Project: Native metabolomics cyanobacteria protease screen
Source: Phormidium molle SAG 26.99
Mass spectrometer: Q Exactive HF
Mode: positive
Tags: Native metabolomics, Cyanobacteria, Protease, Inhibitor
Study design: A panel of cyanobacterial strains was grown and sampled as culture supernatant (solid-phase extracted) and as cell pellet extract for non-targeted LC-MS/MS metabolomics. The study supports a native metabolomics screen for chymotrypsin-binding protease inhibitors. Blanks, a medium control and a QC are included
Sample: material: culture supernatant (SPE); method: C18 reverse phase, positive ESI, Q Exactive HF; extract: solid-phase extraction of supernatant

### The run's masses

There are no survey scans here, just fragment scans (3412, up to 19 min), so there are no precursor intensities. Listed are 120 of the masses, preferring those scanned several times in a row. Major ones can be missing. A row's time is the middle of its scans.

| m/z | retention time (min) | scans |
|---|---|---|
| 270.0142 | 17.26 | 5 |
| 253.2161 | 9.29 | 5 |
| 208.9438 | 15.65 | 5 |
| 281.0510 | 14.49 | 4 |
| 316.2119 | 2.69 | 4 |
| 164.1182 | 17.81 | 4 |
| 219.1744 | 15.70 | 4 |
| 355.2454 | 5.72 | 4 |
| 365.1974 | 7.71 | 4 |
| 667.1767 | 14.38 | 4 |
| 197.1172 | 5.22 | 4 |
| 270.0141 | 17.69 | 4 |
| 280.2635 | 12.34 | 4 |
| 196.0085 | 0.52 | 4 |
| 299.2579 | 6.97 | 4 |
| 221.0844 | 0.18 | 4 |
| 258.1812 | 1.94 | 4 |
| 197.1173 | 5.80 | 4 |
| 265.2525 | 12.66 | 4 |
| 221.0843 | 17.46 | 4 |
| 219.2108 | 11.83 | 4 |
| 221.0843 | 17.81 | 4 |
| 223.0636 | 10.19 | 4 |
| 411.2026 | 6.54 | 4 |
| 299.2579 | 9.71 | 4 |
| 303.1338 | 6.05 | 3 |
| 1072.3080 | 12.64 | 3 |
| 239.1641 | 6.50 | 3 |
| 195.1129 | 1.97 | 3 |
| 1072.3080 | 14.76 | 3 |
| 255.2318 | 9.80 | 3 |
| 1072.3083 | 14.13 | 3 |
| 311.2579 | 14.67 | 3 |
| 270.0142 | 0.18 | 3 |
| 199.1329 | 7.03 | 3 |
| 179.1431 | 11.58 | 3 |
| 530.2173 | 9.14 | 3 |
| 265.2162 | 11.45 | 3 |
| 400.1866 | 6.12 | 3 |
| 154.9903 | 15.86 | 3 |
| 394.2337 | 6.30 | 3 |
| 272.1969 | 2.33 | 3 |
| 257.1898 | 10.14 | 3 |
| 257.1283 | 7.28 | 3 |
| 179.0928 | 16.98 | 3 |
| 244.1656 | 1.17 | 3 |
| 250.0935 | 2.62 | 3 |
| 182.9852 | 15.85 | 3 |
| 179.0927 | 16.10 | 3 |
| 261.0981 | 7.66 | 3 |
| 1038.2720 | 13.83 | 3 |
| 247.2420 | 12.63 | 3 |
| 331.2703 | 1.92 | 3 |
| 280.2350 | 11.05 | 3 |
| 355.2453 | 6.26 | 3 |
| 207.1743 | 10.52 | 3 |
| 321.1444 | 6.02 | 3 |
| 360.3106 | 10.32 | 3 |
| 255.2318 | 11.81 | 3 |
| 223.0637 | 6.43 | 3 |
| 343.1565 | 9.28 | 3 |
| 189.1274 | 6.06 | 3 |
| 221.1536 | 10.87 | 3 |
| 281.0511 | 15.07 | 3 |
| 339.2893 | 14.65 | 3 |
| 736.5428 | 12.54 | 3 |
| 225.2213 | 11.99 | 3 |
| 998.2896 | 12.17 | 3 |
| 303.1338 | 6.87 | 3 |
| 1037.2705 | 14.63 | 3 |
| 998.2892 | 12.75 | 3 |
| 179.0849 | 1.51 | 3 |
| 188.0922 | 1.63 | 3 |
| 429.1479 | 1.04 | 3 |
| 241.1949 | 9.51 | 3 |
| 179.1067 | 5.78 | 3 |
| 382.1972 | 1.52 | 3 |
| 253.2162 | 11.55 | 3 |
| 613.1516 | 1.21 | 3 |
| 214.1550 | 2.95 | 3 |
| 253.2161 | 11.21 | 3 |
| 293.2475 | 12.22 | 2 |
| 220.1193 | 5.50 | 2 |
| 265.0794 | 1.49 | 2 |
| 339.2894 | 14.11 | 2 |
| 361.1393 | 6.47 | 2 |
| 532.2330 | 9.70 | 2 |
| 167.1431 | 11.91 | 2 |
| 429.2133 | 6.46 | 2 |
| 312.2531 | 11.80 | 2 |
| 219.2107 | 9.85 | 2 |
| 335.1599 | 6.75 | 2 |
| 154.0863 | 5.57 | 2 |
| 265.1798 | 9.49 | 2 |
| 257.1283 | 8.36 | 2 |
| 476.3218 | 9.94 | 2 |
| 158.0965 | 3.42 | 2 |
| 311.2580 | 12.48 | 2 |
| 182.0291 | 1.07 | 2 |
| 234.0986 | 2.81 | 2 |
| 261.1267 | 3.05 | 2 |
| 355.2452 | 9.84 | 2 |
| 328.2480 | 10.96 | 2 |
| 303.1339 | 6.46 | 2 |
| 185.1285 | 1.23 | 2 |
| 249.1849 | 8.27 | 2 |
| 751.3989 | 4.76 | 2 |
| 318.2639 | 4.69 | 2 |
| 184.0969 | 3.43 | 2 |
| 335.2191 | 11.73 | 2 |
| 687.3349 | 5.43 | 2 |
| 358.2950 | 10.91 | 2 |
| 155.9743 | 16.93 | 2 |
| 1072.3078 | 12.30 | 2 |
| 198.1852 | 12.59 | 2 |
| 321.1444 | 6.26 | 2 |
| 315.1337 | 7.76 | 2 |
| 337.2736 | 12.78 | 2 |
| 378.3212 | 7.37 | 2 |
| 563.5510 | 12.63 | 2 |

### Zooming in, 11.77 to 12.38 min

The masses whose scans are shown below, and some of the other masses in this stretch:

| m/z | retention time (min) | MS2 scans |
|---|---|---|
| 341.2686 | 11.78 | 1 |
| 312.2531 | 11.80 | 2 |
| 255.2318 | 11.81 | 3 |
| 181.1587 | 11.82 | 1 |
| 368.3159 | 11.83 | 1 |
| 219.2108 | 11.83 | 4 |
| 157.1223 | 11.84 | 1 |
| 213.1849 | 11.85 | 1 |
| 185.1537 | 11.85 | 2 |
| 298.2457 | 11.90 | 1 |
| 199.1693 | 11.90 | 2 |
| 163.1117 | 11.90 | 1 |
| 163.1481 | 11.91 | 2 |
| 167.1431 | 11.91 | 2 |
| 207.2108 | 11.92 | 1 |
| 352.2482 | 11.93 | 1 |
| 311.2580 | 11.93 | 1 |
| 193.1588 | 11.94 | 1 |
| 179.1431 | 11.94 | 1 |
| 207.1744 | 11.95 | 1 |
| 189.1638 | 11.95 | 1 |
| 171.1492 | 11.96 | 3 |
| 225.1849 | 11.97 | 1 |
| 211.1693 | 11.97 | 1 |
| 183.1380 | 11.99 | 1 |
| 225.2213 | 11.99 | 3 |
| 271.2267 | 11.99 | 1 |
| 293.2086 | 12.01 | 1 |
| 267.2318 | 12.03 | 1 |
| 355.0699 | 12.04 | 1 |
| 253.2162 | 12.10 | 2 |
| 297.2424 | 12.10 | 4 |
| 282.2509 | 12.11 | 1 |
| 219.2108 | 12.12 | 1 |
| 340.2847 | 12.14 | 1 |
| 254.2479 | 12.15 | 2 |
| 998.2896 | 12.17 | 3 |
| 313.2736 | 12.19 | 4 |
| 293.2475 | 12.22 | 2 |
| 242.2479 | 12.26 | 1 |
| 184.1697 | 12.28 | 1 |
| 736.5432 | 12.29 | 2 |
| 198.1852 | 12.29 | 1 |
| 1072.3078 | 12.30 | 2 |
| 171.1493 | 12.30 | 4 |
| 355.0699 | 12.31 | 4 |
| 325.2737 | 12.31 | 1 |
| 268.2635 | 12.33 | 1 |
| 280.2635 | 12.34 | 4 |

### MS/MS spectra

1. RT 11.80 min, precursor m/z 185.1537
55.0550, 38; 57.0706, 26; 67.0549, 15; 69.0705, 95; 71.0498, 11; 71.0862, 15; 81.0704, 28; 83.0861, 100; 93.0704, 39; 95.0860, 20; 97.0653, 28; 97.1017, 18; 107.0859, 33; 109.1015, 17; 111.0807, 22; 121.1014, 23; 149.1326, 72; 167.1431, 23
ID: [M+H]+ of C11H20O2; probably delta-Undecalactone, CCCCCCC1CCCC(=O)O1 or a near isomer.
Candidates, with the chance of each:
  delta-Undecalactone, CCCCCCC1CCCC(=O)O1 as [M+H]+ 0.31
  11-hydroxyundecanoic acid, O=C(O)CCCCCCCCCCO as [M+H-H2O]+ 0.06
  CCCCCCC1(C)CCC(=O)O1 as [M+H]+ 0.04
  none of these 0.59
Peak formulas, by exact mass:
  55.0550 C4H7+ (loss of C7H14O2)
  57.0706 C4H9+ (loss of C7H12O2)
  67.0549 C5H7+ (loss of C6H14O2)
  69.0705 C5H9+ (loss of C6H12O2)
  71.0498 C4H7O+ (loss of C7H14O)
  71.0862 C5H11+ (loss of C6H10O2)
  81.0704 C6H9+ (loss of C5H12O2)
  83.0861 C6H11+ (loss of C5H10O2)
  93.0704 C7H9+
  95.0860 C7H11+ (loss of C4H10O2)
  97.0653 C6H9O+ (loss of C5H12O)
  97.1017 C7H13+ (loss of C4H8O2)
  107.0859 C8H11+
  109.1015 C8H13+ (loss of C3H8O2)
  111.0807 C7H11O+ (loss of C4H10O)
  121.1014 C9H13+
  149.1326 C11H17+ (loss of 2 H2O)
  167.1431 C11H19O+ (loss of H2O)

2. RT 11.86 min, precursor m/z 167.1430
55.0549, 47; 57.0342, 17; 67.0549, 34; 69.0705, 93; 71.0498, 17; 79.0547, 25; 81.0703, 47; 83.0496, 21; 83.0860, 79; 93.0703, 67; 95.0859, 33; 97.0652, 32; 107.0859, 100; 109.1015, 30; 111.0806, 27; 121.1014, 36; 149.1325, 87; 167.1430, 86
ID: Appears at about the same time as scan 1, and the two masses fit one molecule, C11H20O2, as [M+H]+ there and [M+H-H2O]+ here. That would make the ion C11H19O+.
Peak formulas, by exact mass:
  55.0549 C4H7+ (loss of C7H12O)
  57.0342 C3H5O+ (loss of C8H14)
  67.0549 C5H7+ (loss of C6H12O)
  69.0705 C5H9+ (loss of C6H10O)
  71.0498 C4H7O+ (loss of C7H12)
  79.0547 C6H7+ (loss of C5H12O)
  81.0703 C6H9+ (loss of C5H10O)
  83.0496 C5H7O+ (loss of C6H12)
  83.0860 C6H11+ (loss of C5H8O)
  93.0703 C7H9+ (loss of C4H10O)
  95.0859 C7H11+ (loss of C4H8O)
  97.0652 C6H9O+ (loss of C5H10)
  107.0859 C8H11+ (loss of C3H8O)
  109.1015 C8H13+ (loss of C3H6O)
  111.0806 C7H11O+ (loss of C4H8)
  121.1014 C9H13+ (loss of C2H6O)
  149.1325 C11H17+ (loss of H2O)
  167.1430 C11H19O+ precursor

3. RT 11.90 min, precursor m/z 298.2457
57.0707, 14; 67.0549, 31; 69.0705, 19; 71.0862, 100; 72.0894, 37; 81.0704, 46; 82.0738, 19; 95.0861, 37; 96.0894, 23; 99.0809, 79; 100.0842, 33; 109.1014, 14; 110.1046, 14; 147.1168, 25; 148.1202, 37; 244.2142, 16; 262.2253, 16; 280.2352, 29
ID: Composition C18H33O3+; not identified further. The selected precursor is its M+1 isotope peak.

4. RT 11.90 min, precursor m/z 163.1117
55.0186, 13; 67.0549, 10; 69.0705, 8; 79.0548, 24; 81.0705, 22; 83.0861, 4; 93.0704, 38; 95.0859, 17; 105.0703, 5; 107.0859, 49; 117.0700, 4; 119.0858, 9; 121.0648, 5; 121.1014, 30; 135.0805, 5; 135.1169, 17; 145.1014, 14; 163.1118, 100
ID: Composition C11H15O+; not identified further.
Peak formulas, by exact mass:
  55.0186 C3H3O+ (loss of C8H12)
  67.0549 C5H7+ (loss of C6H8O)
  69.0705 C5H9+ (loss of C6H6O)
  79.0548 C6H7+ (loss of C5H8O)
  81.0705 C6H9+ (loss of C5H6O)
  83.0861 C6H11+ (loss of C5H4O)
  93.0704 C7H9+ (loss of C4H6O)
  95.0859 C7H11+ (loss of C4H4O)
  105.0703 C8H9+ (loss of C3H6O)
  107.0859 C8H11+ (loss of C3H4O)
  117.0700 C9H9+ (loss of C2H6O)
  119.0858 C9H11+ (loss of C2H4O)
  121.0648 C8H9O+ (loss of C3H6)
  121.1014 C9H13+ (loss of C2H2O)
  135.0805 C9H11O+ (loss of C2H4)
  135.1169 C10H15+ (loss of CO)
  145.1014 C11H13+ (loss of H2O)
  163.1118 C11H15O+ precursor

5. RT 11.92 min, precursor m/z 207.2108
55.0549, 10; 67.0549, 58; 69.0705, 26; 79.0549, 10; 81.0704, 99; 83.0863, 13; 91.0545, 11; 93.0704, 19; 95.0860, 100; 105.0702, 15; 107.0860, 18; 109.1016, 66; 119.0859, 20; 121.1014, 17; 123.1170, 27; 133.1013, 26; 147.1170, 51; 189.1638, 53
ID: Composition C15H27+; not identified further.
Peak formulas, by exact mass:
  55.0549 C4H7+ (loss of C11H20)
  67.0549 C5H7+ (loss of C10H20)
  69.0705 C5H9+ (loss of C10H18)
  79.0549 C6H7+ (loss of C9H20)
  81.0704 C6H9+ (loss of C9H18)
  83.0863 C6H11+ (loss of C9H16)
  93.0704 C7H9+ (loss of C8H18)
  95.0860 C7H11+ (loss of C8H16)
  107.0860 C8H11+ (loss of C7H16)
  109.1016 C8H13+ (loss of C7H14)
  121.1014 C9H13+ (loss of C6H14)
  123.1170 C9H15+ (loss of C6H12)

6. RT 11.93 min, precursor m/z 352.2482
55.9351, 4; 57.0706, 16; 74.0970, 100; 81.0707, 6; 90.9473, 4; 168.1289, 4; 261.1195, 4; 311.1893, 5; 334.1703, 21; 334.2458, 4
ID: Composition C20H34NO4+; not identified further. A better scan would help confirm this.
Peak formulas, by exact mass:
  57.0706 C4H9+
  74.0970 C4H12N+
  81.0707 C6H9+

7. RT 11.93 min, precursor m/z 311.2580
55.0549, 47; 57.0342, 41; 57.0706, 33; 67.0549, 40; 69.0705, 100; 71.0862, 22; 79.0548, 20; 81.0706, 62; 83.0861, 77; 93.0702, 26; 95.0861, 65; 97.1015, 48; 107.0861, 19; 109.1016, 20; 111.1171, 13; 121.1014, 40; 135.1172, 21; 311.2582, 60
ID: Composition C19H35O3+; not identified further.
Peak formulas, by exact mass:
  55.0549 C4H7+
  57.0342 C3H5O+
  57.0706 C4H9+
  67.0549 C5H7+
  69.0705 C5H9+
  71.0862 C5H11+
  79.0548 C6H7+
  81.0706 C6H9+
  83.0861 C6H11+
  93.0702 C7H9+
  95.0861 C7H11+
  97.1015 C7H13+
  107.0861 C8H11+
  109.1016 C8H13+
  111.1171 C8H15+
  121.1014 C9H13+ (loss of C10H22O3)
  135.1172 C10H15+ (loss of C9H20O3)
  311.2582 C19H35O3+ precursor

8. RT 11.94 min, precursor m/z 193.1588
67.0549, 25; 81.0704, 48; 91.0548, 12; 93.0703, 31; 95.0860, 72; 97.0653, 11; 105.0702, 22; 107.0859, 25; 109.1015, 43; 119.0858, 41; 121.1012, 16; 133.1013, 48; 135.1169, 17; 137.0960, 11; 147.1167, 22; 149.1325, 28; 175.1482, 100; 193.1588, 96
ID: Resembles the [M+H-2H2O]+ spectrum of 12-Hydroxy lauric acid (O=C(O)CCCCCCCCCCCO, m/z 181.1587); the precursor differs by +C. Ion formula C13H21O+.
Peak formulas, by exact mass:
  67.0549 C5H7+ (loss of C8H14O)
  81.0704 C6H9+ (loss of C7H12O)
  91.0548 C7H7+ (loss of C6H14O)
  93.0703 C7H9+ (loss of C6H12O)
  95.0860 C7H11+ (loss of C6H10O)
  97.0653 C6H9O+ (loss of C7H12)
  105.0702 C8H9+ (loss of C5H12O)
  107.0859 C8H11+ (loss of C5H10O)
  109.1015 C8H13+ (loss of C5H8O)
  119.0858 C9H11+ (loss of C4H10O)
  121.1012 C9H13+ (loss of C4H8O)
  133.1013 C10H13+ (loss of C3H8O)
  135.1169 C10H15+ (loss of C3H6O)
  137.0960 C9H13O+ (loss of C4H8)
  147.1167 C11H15+ (loss of C2H6O)
  149.1325 C11H17+ (loss of C2H4O)
  175.1482 C13H19+ (loss of H2O)
  193.1588 C13H21O+ precursor

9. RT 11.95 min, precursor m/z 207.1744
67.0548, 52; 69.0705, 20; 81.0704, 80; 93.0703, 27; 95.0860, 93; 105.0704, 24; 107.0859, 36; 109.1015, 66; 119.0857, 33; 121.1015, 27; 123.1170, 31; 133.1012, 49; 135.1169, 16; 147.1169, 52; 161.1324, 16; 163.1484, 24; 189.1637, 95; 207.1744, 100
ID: Composition C14H23O+; not identified further. Possibly formed in the source.
Peak formulas, by exact mass:
  67.0548 C5H7+ (loss of C9H16O)
  69.0705 C5H9+ (loss of C9H14O)
  81.0704 C6H9+ (loss of C8H14O)
  93.0703 C7H9+ (loss of C7H14O)
  95.0860 C7H11+ (loss of C7H12O)
  105.0704 C8H9+ (loss of C6H14O)
  107.0859 C8H11+ (loss of C6H12O)
  109.1015 C8H13+ (loss of C6H10O)
  119.0857 C9H11+ (loss of C5H12O)
  121.1015 C9H13+ (loss of C5H10O)
  123.1170 C9H15+ (loss of C5H8O)
  133.1012 C10H13+ (loss of C4H10O)
  135.1169 C10H15+ (loss of C4H8O)
  147.1169 C11H15+ (loss of C3H8O)
  161.1324 C12H17+ (loss of C2H6O)
  163.1484 C12H19+ (loss of C2H4O)
  189.1637 C14H21+ (loss of H2O)
  207.1744 C14H23O+ precursor

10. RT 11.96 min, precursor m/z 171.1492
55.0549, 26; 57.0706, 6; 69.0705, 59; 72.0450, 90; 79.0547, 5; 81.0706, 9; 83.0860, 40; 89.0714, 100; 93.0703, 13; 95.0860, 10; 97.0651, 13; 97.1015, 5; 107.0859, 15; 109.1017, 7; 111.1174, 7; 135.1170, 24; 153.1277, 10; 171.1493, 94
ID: Tentatively 3-Cyclohexyl-1,1-dimethylurea, CN(C)C(=O)NC1CCCCC1 or a related isomer (C9H18N2O, [M+H]+).
Candidates for C9H18N2O [M+H]+, with the chance of each:
  3-Cyclohexyl-1,1-dimethylurea, CN(C)C(=O)NC1CCCCC1 0.30
  none of these 0.70
Peak formulas, by exact mass:
  55.0549 C4H7+ (loss of C5H12N2O)
  57.0706 C4H9+ (loss of C5H10N2O)
  69.0705 C5H9+ (loss of C4H10N2O)
  72.0450 C3H6NO+ (loss of C6H13N)
  79.0547 C6H7+
  81.0706 C6H9+ (loss of C3H10N2O)
  83.0860 C6H11+ (loss of C3H8N2O)
  89.0714 C3H9N2O+ (loss of C6H10)
  93.0703 C7H9+
  95.0860 C7H11+ (loss of C2H8N2O)
  97.0651 C6H9O+ (loss of C3H10N2)
  97.1015 C7H13+ (loss of C2H6N2O)
  107.0859 C8H11+
  109.1017 C8H13+ (loss of CH6N2O)
  111.1174 C8H15+ (loss of CH4N2O)
  171.1493 C9H19N2O+ precursor

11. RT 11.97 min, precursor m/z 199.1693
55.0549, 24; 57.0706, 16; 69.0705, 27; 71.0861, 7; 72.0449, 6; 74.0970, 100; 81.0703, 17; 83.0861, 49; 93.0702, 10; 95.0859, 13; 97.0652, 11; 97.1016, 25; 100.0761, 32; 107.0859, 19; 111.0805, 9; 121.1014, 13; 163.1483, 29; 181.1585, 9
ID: C12H23O2+; most likely C12H22O2 as [M+H]+. No structure assigned.
Peak formulas, by exact mass:
  55.0549 C4H7+ (loss of C8H16O2)
  57.0706 C4H9+ (loss of C8H14O2)
  69.0705 C5H9+ (loss of C7H14O2)
  71.0861 C5H11+ (loss of C7H12O2)
  81.0703 C6H9+ (loss of C6H14O2)
  83.0861 C6H11+ (loss of C6H12O2)
  93.0702 C7H9+
  95.0859 C7H11+ (loss of C5H12O2)
  97.0652 C6H9O+ (loss of C6H14O)
  97.1016 C7H13+ (loss of C5H10O2)
  107.0859 C8H11+
  111.0805 C7H11O+ (loss of C5H12O)
  121.1014 C9H13+
  163.1483 C12H19+ (loss of 2 H2O)
  181.1585 C12H21O+ (loss of H2O)

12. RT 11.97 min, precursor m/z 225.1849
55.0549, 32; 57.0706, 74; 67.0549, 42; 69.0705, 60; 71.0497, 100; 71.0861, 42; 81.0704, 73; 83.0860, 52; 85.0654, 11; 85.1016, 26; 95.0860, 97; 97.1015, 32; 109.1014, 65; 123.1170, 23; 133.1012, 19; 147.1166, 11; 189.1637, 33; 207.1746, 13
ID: Composition C14H25O2+; not identified further.
Peak formulas, by exact mass:
  55.0549 C4H7+ (loss of C10H18O2)
  57.0706 C4H9+ (loss of C10H16O2)
  67.0549 C5H7+ (loss of C9H18O2)
  69.0705 C5H9+ (loss of C9H16O2)
  71.0497 C4H7O+ (loss of C10H18O)
  71.0861 C5H11+ (loss of C9H14O2)
  81.0704 C6H9+ (loss of C8H16O2)
  83.0860 C6H11+ (loss of C8H14O2)
  85.0654 C5H9O+ (loss of C9H16O)
  85.1016 C6H13+ (loss of C8H12O2)
  95.0860 C7H11+ (loss of C7H14O2)
  97.1015 C7H13+ (loss of C7H12O2)
  109.1014 C8H13+ (loss of C6H12O2)
  123.1170 C9H15+ (loss of C5H10O2)
  147.1166 C11H15+
  189.1637 C14H21+ (loss of 2 H2O)
  207.1746 C14H23O+ (loss of H2O)

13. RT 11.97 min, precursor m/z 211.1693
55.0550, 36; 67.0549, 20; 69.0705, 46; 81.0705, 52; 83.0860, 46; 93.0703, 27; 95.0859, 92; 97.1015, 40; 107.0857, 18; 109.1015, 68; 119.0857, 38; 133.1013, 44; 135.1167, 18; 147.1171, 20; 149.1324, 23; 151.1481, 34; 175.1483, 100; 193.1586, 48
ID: Probably FA 13:1;O, C13H24O3, as [M+H-H2O]+.
Peak formulas, by exact mass:
  55.0550 C4H7+ (loss of C9H16O2)
  67.0549 C5H7+ (loss of C8H16O2)
  69.0705 C5H9+ (loss of C8H14O2)
  81.0705 C6H9+ (loss of C7H14O2)
  83.0860 C6H11+ (loss of C7H12O2)
  93.0703 C7H9+ (loss of C6H14O2)
  95.0859 C7H11+ (loss of C6H12O2)
  97.1015 C7H13+ (loss of C6H10O2)
  107.0857 C8H11+ (loss of C5H12O2)
  109.1015 C8H13+ (loss of C5H10O2)
  133.1013 C10H13+
  135.1167 C10H15+ (loss of C3H8O2)
  147.1171 C11H15+
  149.1324 C11H17+ (loss of C2H6O2)
  151.1481 C11H19+ (loss of C2H4O2)
  175.1483 C13H19+ (loss of 2 H2O)
  193.1586 C13H21O+ (loss of H2O)

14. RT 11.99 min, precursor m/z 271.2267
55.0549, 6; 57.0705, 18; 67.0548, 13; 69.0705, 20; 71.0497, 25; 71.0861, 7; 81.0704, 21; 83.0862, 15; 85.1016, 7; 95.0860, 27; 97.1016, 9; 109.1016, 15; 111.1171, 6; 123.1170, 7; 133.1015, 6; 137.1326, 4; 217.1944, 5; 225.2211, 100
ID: C16H31O3+; most likely C16H30O3 as [M+H]+. No structure assigned.
Candidates for C16H30O3 [M+H]+, with the chance of each:
  5-Oxohexadecanoic acid, CCCCCCCCCCCC(=O)CCCC(=O)O 0.38
  none of these 0.62
Peak formulas, by exact mass:
  55.0549 C4H7+
  57.0705 C4H9+
  67.0548 C5H7+
  69.0705 C5H9+
  71.0497 C4H7O+
  71.0861 C5H11+
  81.0704 C6H9+ (loss of C10H22O3)
  83.0862 C6H11+ (loss of C10H20O3)
  85.1016 C6H13+ (loss of C10H18O3)
  95.0860 C7H11+ (loss of C9H20O3)
  97.1016 C7H13+ (loss of C9H18O3)
  109.1016 C8H13+ (loss of C8H18O3)
  111.1171 C8H15+ (loss of C8H16O3)
  123.1170 C9H15+ (loss of C7H16O3)
  133.1015 C10H13+
  137.1326 C10H17+ (loss of C6H14O3)
  225.2211 C15H29O+ (loss of CH2O2)

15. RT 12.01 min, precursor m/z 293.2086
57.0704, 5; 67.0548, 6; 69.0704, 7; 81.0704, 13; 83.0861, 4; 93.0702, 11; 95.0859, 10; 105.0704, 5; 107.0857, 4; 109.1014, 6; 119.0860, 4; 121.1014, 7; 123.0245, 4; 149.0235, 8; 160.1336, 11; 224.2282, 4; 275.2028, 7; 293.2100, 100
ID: Composition C16H30NaO3+; not identified further. This ion alone may not settle the call.
Peak formulas, by exact mass:
  57.0704 C4H9+
  67.0548 C5H7+
  69.0704 C5H9+
  81.0704 C6H9+
  83.0861 C6H11+
  93.0702 C7H9+
  95.0859 C7H11+ (loss of C9H19NaO3)
  105.0704 C8H9+
  107.0857 C8H11+
  109.1014 C8H13+ (loss of C8H17NaO3)
  119.0860 C9H11+
  121.1014 C9H13+
  293.2100 C16H30NaO3+ precursor

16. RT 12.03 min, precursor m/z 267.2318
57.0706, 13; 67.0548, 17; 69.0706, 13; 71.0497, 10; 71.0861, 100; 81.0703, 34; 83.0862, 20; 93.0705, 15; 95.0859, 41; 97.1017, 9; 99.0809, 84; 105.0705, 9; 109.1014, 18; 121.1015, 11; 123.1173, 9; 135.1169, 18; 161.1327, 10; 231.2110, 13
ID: Composition C17H31O2+; not identified further.
Peak formulas, by exact mass:
  57.0706 C4H9+
  67.0548 C5H7+
  69.0706 C5H9+ (loss of C12H22O2)
  71.0497 C4H7O+ (loss of C13H24O)
  71.0861 C5H11+ (loss of C12H20O2)
  81.0703 C6H9+ (loss of C11H22O2)
  83.0862 C6H11+ (loss of C11H20O2)
  93.0705 C7H9+ (loss of C10H22O2)
  95.0859 C7H11+ (loss of C10H20O2)
  97.1017 C7H13+ (loss of C10H18O2)
  99.0809 C6H11O+ (loss of C11H20O)
  105.0705 C8H9+
  109.1014 C8H13+ (loss of C9H18O2)
  121.1015 C9H13+ (loss of C8H18O2)
  123.1173 C9H15+ (loss of C8H16O2)
  135.1169 C10H15+ (loss of C7H16O2)
  231.2110 C17H27+ (loss of 2 H2O)

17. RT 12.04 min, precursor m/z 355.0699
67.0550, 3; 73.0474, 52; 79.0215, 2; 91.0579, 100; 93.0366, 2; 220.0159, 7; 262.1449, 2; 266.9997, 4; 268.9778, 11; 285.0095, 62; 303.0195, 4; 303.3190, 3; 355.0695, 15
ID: Reads as siloxane background ion.

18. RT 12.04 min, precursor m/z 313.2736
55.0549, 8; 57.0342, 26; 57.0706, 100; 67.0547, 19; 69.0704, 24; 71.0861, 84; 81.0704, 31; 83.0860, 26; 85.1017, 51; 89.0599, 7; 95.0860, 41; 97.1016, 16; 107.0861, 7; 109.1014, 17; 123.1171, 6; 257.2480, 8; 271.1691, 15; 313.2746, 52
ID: Probably MG 16:0, C19H38O4, as [M+H-H2O]+.
Peak formulas, by exact mass:
  55.0549 C4H7+
  57.0342 C3H5O+
  57.0706 C4H9+
  67.0547 C5H7+
  69.0704 C5H9+
  71.0861 C5H11+
  81.0704 C6H9+
  83.0860 C6H11+
  85.1017 C6H13+
  95.0860 C7H11+
  97.1016 C7H13+
  107.0861 C8H11+
  109.1014 C8H13+
  123.1171 C9H15+ (loss of C10H22O3)
  257.2480 C16H33O2+ (loss of C3H4O)
  313.2746 C19H37O3+ precursor

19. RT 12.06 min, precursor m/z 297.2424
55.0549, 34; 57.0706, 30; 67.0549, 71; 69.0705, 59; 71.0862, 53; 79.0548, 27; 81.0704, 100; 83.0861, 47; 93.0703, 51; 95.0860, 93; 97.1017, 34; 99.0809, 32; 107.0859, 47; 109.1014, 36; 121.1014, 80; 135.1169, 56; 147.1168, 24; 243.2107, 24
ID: A weak lead: FA 18:1;O2, C18H34O4, [M+H-H2O]+.
Peak formulas, by exact mass:
  55.0549 C4H7+
  57.0706 C4H9+
  67.0549 C5H7+
  69.0705 C5H9+
  71.0862 C5H11+
  79.0548 C6H7+
  81.0704 C6H9+
  83.0861 C6H11+
  93.0703 C7H9+
  95.0860 C7H11+
  97.1017 C7H13+
  99.0809 C6H11O+ (loss of C12H22O2)
  107.0859 C8H11+ (loss of C10H22O3)
  109.1014 C8H13+ (loss of C10H20O3)
  121.1014 C9H13+ (loss of C9H20O3)
  135.1169 C10H15+ (loss of C8H18O3)
  147.1168 C11H15+
  243.2107 C18H27+ (loss of 3 H2O)

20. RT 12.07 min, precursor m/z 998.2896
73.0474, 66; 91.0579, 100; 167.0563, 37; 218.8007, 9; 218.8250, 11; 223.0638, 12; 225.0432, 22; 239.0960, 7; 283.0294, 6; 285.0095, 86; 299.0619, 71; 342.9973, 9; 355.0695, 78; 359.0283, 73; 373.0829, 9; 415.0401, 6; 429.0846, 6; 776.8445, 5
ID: Reads as siloxane background ion.

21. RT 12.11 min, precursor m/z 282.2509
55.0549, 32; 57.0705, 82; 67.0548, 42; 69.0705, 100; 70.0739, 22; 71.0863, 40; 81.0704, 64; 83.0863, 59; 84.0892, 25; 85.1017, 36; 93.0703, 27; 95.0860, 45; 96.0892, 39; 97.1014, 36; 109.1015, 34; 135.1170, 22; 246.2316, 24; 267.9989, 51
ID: Ion formula probably C18H33O2+. The selected precursor is its M+1 isotope peak.

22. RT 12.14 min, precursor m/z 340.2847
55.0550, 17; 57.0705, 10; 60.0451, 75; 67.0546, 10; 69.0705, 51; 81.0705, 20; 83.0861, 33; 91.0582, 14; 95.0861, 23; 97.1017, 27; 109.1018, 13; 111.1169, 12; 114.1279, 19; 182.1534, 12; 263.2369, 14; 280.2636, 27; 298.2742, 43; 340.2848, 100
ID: Composition C20H38NO3+; not identified further.
Peak formulas, by exact mass:
  55.0550 C4H7+
  57.0705 C4H9+
  60.0451 C2H6NO+
  67.0546 C5H7+
  69.0705 C5H9+
  81.0705 C6H9+
  83.0861 C6H11+
  95.0861 C7H11+
  97.1017 C7H13+
  109.1018 C8H13+
  111.1169 C8H15+
  114.1279 C7H16N+
  182.1534 C11H20NO+ (loss of C9H18O2)
  263.2369 C18H31O+ (loss of C2H7NO2)
  280.2636 C18H34NO+ (loss of C2H4O2)
  298.2742 C18H36NO2+ (loss of C2H2O)
  340.2848 C20H38NO3+ precursor

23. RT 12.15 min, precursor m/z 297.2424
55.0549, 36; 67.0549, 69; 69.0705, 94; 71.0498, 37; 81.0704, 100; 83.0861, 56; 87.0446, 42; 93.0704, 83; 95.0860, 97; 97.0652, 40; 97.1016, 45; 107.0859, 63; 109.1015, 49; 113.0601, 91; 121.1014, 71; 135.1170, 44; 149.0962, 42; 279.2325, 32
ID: A weak lead: FA 18:1;O2, C18H34O4, [M+H-H2O]+.
Peak formulas, by exact mass:
  55.0549 C4H7+
  67.0549 C5H7+
  69.0705 C5H9+
  71.0498 C4H7O+
  81.0704 C6H9+
  83.0861 C6H11+
  87.0446 C4H7O2+
  93.0704 C7H9+
  95.0860 C7H11+
  97.0652 C6H9O+
  97.1016 C7H13+
  107.0859 C8H11+ (loss of C10H22O3)
  109.1015 C8H13+ (loss of C10H20O3)
  113.0601 C6H9O2+ (loss of C12H24O)
  121.1014 C9H13+ (loss of C9H20O3)
  135.1170 C10H15+ (loss of C8H18O3)
  149.0962 C10H13O+
  279.2325 C18H31O2+ (loss of H2O)

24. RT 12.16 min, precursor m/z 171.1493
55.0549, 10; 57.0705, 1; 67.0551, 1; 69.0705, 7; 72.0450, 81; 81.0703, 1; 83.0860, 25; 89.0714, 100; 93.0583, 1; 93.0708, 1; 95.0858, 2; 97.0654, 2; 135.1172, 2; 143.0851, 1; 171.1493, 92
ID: C9H19N2O+; most likely C9H18N2O as [M+H]+. No structure assigned.
Candidates for C9H18N2O [M+H]+, with the chance of each:
  3-Cyclohexyl-1,1-dimethylurea, CN(C)C(=O)NC1CCCCC1 0.28
  none of these 0.72
Peak formulas, by exact mass:
  55.0549 C4H7+ (loss of C5H12N2O)
  69.0705 C5H9+ (loss of C4H10N2O)
  72.0450 C3H6NO+ (loss of C6H13N)
  83.0860 C6H11+ (loss of C3H8N2O)
  89.0714 C3H9N2O+ (loss of C6H10)
  171.1493 C9H19N2O+ precursor

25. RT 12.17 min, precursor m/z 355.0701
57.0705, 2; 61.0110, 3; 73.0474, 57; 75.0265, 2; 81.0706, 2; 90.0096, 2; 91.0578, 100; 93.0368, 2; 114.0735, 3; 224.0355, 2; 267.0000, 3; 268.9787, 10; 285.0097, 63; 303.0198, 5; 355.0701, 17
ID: Reads as siloxane background ion.

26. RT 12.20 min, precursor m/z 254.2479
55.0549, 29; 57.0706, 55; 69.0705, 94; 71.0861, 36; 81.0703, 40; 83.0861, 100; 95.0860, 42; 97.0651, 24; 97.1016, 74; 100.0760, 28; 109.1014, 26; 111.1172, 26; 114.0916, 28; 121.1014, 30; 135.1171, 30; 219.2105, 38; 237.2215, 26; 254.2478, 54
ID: C16H32NO+; most likely C16H31NO as [M+H]+. No structure assigned. Class: Fatty Acyls.
Peak formulas, by exact mass:
  55.0549 C4H7+ (loss of C12H25NO)
  57.0706 C4H9+ (loss of C12H23NO)
  69.0705 C5H9+ (loss of C11H23NO)
  71.0861 C5H11+ (loss of C11H21NO)
  81.0703 C6H9+ (loss of C10H23NO)
  83.0861 C6H11+ (loss of C10H21NO)
  95.0860 C7H11+ (loss of C9H21NO)
  97.0651 C6H9O+ (loss of C10H23N)
  97.1016 C7H13+ (loss of C9H19NO)
  100.0760 C5H10NO+ (loss of C11H22)
  109.1014 C8H13+ (loss of C8H19NO)
  111.1172 C8H15+ (loss of C8H17NO)
  114.0916 C6H12NO+ (loss of C10H20)
  121.1014 C9H13+
  135.1171 C10H15+
  219.2105 C16H27+ (loss of H2O + NH3)
  237.2215 C16H29O+ (loss of NH3)
  254.2478 C16H32NO+ precursor

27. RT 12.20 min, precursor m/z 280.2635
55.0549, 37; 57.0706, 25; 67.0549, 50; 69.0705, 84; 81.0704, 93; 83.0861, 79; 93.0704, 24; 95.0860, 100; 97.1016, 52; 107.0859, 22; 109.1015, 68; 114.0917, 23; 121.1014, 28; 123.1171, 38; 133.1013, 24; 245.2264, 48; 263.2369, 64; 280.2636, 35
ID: A weak lead: FA 18:2 amide, C18H33NO, [M+H]+.
Peak formulas, by exact mass:
  55.0549 C4H7+
  57.0706 C4H9+
  67.0549 C5H7+
  69.0705 C5H9+
  81.0704 C6H9+ (loss of C12H25NO)
  83.0861 C6H11+ (loss of C12H23NO)
  93.0704 C7H9+ (loss of C11H25NO)
  95.0860 C7H11+ (loss of C11H23NO)
  97.1016 C7H13+ (loss of C11H21NO)
  107.0859 C8H11+ (loss of C10H23NO)
  109.1015 C8H13+ (loss of C10H21NO)
  114.0917 C6H12NO+ (loss of C12H22)
  121.1014 C9H13+ (loss of C9H21NO)
  123.1171 C9H15+ (loss of C9H19NO)
  133.1013 C10H13+
  245.2264 C18H29+ (loss of H2O + NH3)
  263.2369 C18H31O+ (loss of NH3)
  280.2636 C18H34NO+ precursor

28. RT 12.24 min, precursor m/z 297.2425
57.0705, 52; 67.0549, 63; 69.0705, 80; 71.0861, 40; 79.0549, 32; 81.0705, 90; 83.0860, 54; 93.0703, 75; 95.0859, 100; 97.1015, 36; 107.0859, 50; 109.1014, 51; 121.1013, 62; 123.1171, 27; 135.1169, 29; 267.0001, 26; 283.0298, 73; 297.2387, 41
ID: A weak lead: FA 18:1;O2, C18H34O4, [M+H-H2O]+.
Peak formulas, by exact mass:
  57.0705 C4H9+
  67.0549 C5H7+
  69.0705 C5H9+
  71.0861 C5H11+
  79.0549 C6H7+
  81.0705 C6H9+
  83.0860 C6H11+
  93.0703 C7H9+
  95.0859 C7H11+
  97.1015 C7H13+
  107.0859 C8H11+ (loss of C10H22O3)
  109.1014 C8H13+ (loss of C10H20O3)
  121.1013 C9H13+ (loss of C9H20O3)
  123.1171 C9H15+ (loss of C9H18O3)
  135.1169 C10H15+ (loss of C8H18O3)

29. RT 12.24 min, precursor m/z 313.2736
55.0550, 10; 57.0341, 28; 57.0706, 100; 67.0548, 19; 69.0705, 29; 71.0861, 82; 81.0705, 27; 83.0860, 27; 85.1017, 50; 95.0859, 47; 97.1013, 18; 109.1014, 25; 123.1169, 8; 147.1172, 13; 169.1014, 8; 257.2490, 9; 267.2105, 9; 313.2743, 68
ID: Probably MG 16:0, C19H38O4, as [M+H-H2O]+.
Peak formulas, by exact mass:
  55.0550 C4H7+
  57.0341 C3H5O+
  57.0706 C4H9+
  67.0548 C5H7+
  69.0705 C5H9+
  71.0861 C5H11+
  81.0705 C6H9+
  83.0860 C6H11+
  85.1017 C6H13+
  95.0859 C7H11+
  97.1013 C7H13+
  109.1014 C8H13+
  123.1169 C9H15+ (loss of C10H22O3)
  147.1172 C11H15+
  257.2490 C16H33O2+ (loss of C3H4O)
  313.2743 C19H37O3+ precursor

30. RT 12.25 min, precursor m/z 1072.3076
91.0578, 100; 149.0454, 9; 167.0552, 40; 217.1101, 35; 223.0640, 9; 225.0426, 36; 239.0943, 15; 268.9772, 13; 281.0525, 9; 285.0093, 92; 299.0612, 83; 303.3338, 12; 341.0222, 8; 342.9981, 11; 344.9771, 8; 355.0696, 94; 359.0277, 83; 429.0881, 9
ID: Reads as siloxane background ion.

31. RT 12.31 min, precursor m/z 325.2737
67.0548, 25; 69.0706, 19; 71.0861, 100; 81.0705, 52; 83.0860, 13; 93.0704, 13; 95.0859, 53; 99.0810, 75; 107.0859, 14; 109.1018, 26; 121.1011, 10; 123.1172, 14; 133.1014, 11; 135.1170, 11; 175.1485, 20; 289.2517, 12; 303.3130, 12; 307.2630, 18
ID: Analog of FA 18:2;O; mass difference +28.0313, +C2H4. That gives C20H36O3 ([M+H]+). Suggests C2H4 more (chain two carbons longer, or two methyls). The formula is firmer than the structure.
Peak formulas, by exact mass:
  67.0548 C5H7+
  69.0706 C5H9+
  71.0861 C5H11+
  81.0705 C6H9+
  83.0860 C6H11+
  93.0704 C7H9+
  95.0859 C7H11+
  99.0810 C6H11O+
  107.0859 C8H11+
  109.1018 C8H13+
  121.1011 C9H13+
  123.1172 C9H15+
  133.1014 C10H13+
  135.1170 C10H15+ (loss of C10H22O3)
  175.1485 C13H19+

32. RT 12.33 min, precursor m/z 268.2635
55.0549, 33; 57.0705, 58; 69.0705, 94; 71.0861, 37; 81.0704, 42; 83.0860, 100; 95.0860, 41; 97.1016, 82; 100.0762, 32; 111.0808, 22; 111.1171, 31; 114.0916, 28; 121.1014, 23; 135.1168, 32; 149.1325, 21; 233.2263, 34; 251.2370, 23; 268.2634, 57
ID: Level 3: related to FA 18:1 amide, with -CH2 (-14.0157 Da). Ion C17H34NO+, neutral C17H33NO. Suggests one CH2 fewer (demethylated form or lower homolog).
Peak formulas, by exact mass:
  55.0549 C4H7+
  57.0705 C4H9+
  69.0705 C5H9+ (loss of C12H25NO)
  71.0861 C5H11+ (loss of C12H23NO)
  81.0704 C6H9+ (loss of C11H25NO)
  83.0860 C6H11+ (loss of C11H23NO)
  95.0860 C7H11+ (loss of C10H23NO)
  97.1016 C7H13+ (loss of C10H21NO)
  100.0762 C5H10NO+ (loss of C12H24)
  111.0808 C7H11O+ (loss of C10H23N)
  111.1171 C8H15+ (loss of C9H19NO)
  114.0916 C6H12NO+ (loss of C11H22)
  121.1014 C9H13+
  135.1168 C10H15+
  233.2263 C17H29+ (loss of H2O + NH3)
  251.2370 C17H31O+ (loss of NH3)
  268.2634 C17H34NO+ precursor

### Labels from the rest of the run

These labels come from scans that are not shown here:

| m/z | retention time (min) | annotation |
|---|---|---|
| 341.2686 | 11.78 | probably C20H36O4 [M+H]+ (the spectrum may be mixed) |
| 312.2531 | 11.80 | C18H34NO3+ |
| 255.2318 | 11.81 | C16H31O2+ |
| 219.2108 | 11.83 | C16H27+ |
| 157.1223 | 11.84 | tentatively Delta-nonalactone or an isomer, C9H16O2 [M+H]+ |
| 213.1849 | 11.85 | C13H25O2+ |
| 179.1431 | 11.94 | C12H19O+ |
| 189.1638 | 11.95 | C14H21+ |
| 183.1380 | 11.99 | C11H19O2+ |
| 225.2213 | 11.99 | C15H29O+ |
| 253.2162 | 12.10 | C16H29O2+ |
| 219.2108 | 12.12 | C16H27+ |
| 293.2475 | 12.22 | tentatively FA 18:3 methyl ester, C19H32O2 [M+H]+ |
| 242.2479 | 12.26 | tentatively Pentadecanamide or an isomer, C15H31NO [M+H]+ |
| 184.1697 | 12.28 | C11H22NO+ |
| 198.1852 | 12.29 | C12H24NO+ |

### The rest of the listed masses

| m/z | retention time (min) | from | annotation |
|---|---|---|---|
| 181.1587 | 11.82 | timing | probably [M+H-H2O]+ of the molecule that gives 199.1693 (C12H22O2) |
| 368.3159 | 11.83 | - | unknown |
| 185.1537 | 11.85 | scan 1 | likely delta-Undecalactone or an isomer, C11H20O2 [M+H]+ |
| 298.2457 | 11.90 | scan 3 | perhaps an isotope peak of C18H33O3+ |
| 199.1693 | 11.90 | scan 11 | probably C12H22O2 [M+H]+ |
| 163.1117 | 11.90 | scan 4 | C11H15O+ |
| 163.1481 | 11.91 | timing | probably [M+H-2H2O]+ of the molecule that gives 199.1693 (C12H22O2) |
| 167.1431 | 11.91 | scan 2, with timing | probably [M+H-H2O]+ of the molecule that gives 185.1537 (likely delta-Undecalactone or an isomer) |
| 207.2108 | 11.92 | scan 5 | C15H27+ |
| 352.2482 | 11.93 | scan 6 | probably C20H34NO4+ |
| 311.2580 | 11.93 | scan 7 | C19H35O3+ |
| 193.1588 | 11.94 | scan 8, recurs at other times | C13H21O+ (perhaps background, or a peak's tail) |
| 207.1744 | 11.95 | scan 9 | C14H23O+ |
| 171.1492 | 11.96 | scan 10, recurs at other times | tentatively 3-Cyclohexyl-1,1-dimethylurea or an isomer, C9H18N2O [M+H]+ (perhaps background, or a peak's tail) |
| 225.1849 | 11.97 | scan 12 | C14H25O2+ |
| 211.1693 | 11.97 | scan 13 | likely FA 13:1;O, C13H24O3 [M+H-H2O]+ |
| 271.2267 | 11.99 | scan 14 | probably C16H30O3 [M+H]+ |
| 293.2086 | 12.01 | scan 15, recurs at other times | probably C16H30NaO3+ (perhaps background, or a peak's tail) |
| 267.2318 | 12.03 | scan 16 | C17H31O2+ |
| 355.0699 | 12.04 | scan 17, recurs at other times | probably a siloxane background ion (perhaps background, or a peak's tail) |
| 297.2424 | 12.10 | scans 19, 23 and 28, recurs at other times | tentatively FA 18:1;O2, C18H34O4 [M+H-H2O]+ (perhaps background, or a peak's tail) |
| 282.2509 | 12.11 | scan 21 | perhaps an isotope peak of C18H33O2+ |
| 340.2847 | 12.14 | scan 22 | C20H38NO3+ |
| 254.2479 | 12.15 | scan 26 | probably C16H31NO [M+H]+ |
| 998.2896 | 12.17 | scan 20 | probably a siloxane background ion |
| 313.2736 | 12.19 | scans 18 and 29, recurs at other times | likely MG 16:0, C19H38O4 [M+H-H2O]+ (perhaps background, or a peak's tail) |
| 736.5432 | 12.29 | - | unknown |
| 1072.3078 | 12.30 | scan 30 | probably a siloxane background ion |
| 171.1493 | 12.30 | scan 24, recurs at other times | probably C9H18N2O [M+H]+ (perhaps background, or a peak's tail) |
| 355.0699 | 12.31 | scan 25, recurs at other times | probably a siloxane background ion (perhaps background, or a peak's tail) |
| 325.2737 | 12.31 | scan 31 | probably C20H36O3 [M+H]+ |
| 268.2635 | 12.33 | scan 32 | C17H34NO+ |
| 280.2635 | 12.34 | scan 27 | tentatively FA 18:2 amide, C18H33NO [M+H]+ |

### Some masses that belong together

- At 11.85 min, 2 masses probably come from one molecule, likely delta-Undecalactone or an isomer (C11H20O2): 185.1537 [M+H]+ and 167.1431 [M+H-H2O]+.
- At 11.90 min, 3 masses probably come from one molecule, C12H22O2: 199.1693 [M+H]+, 181.1587 [M+H-H2O]+ and 163.1481 [M+H-2H2O]+.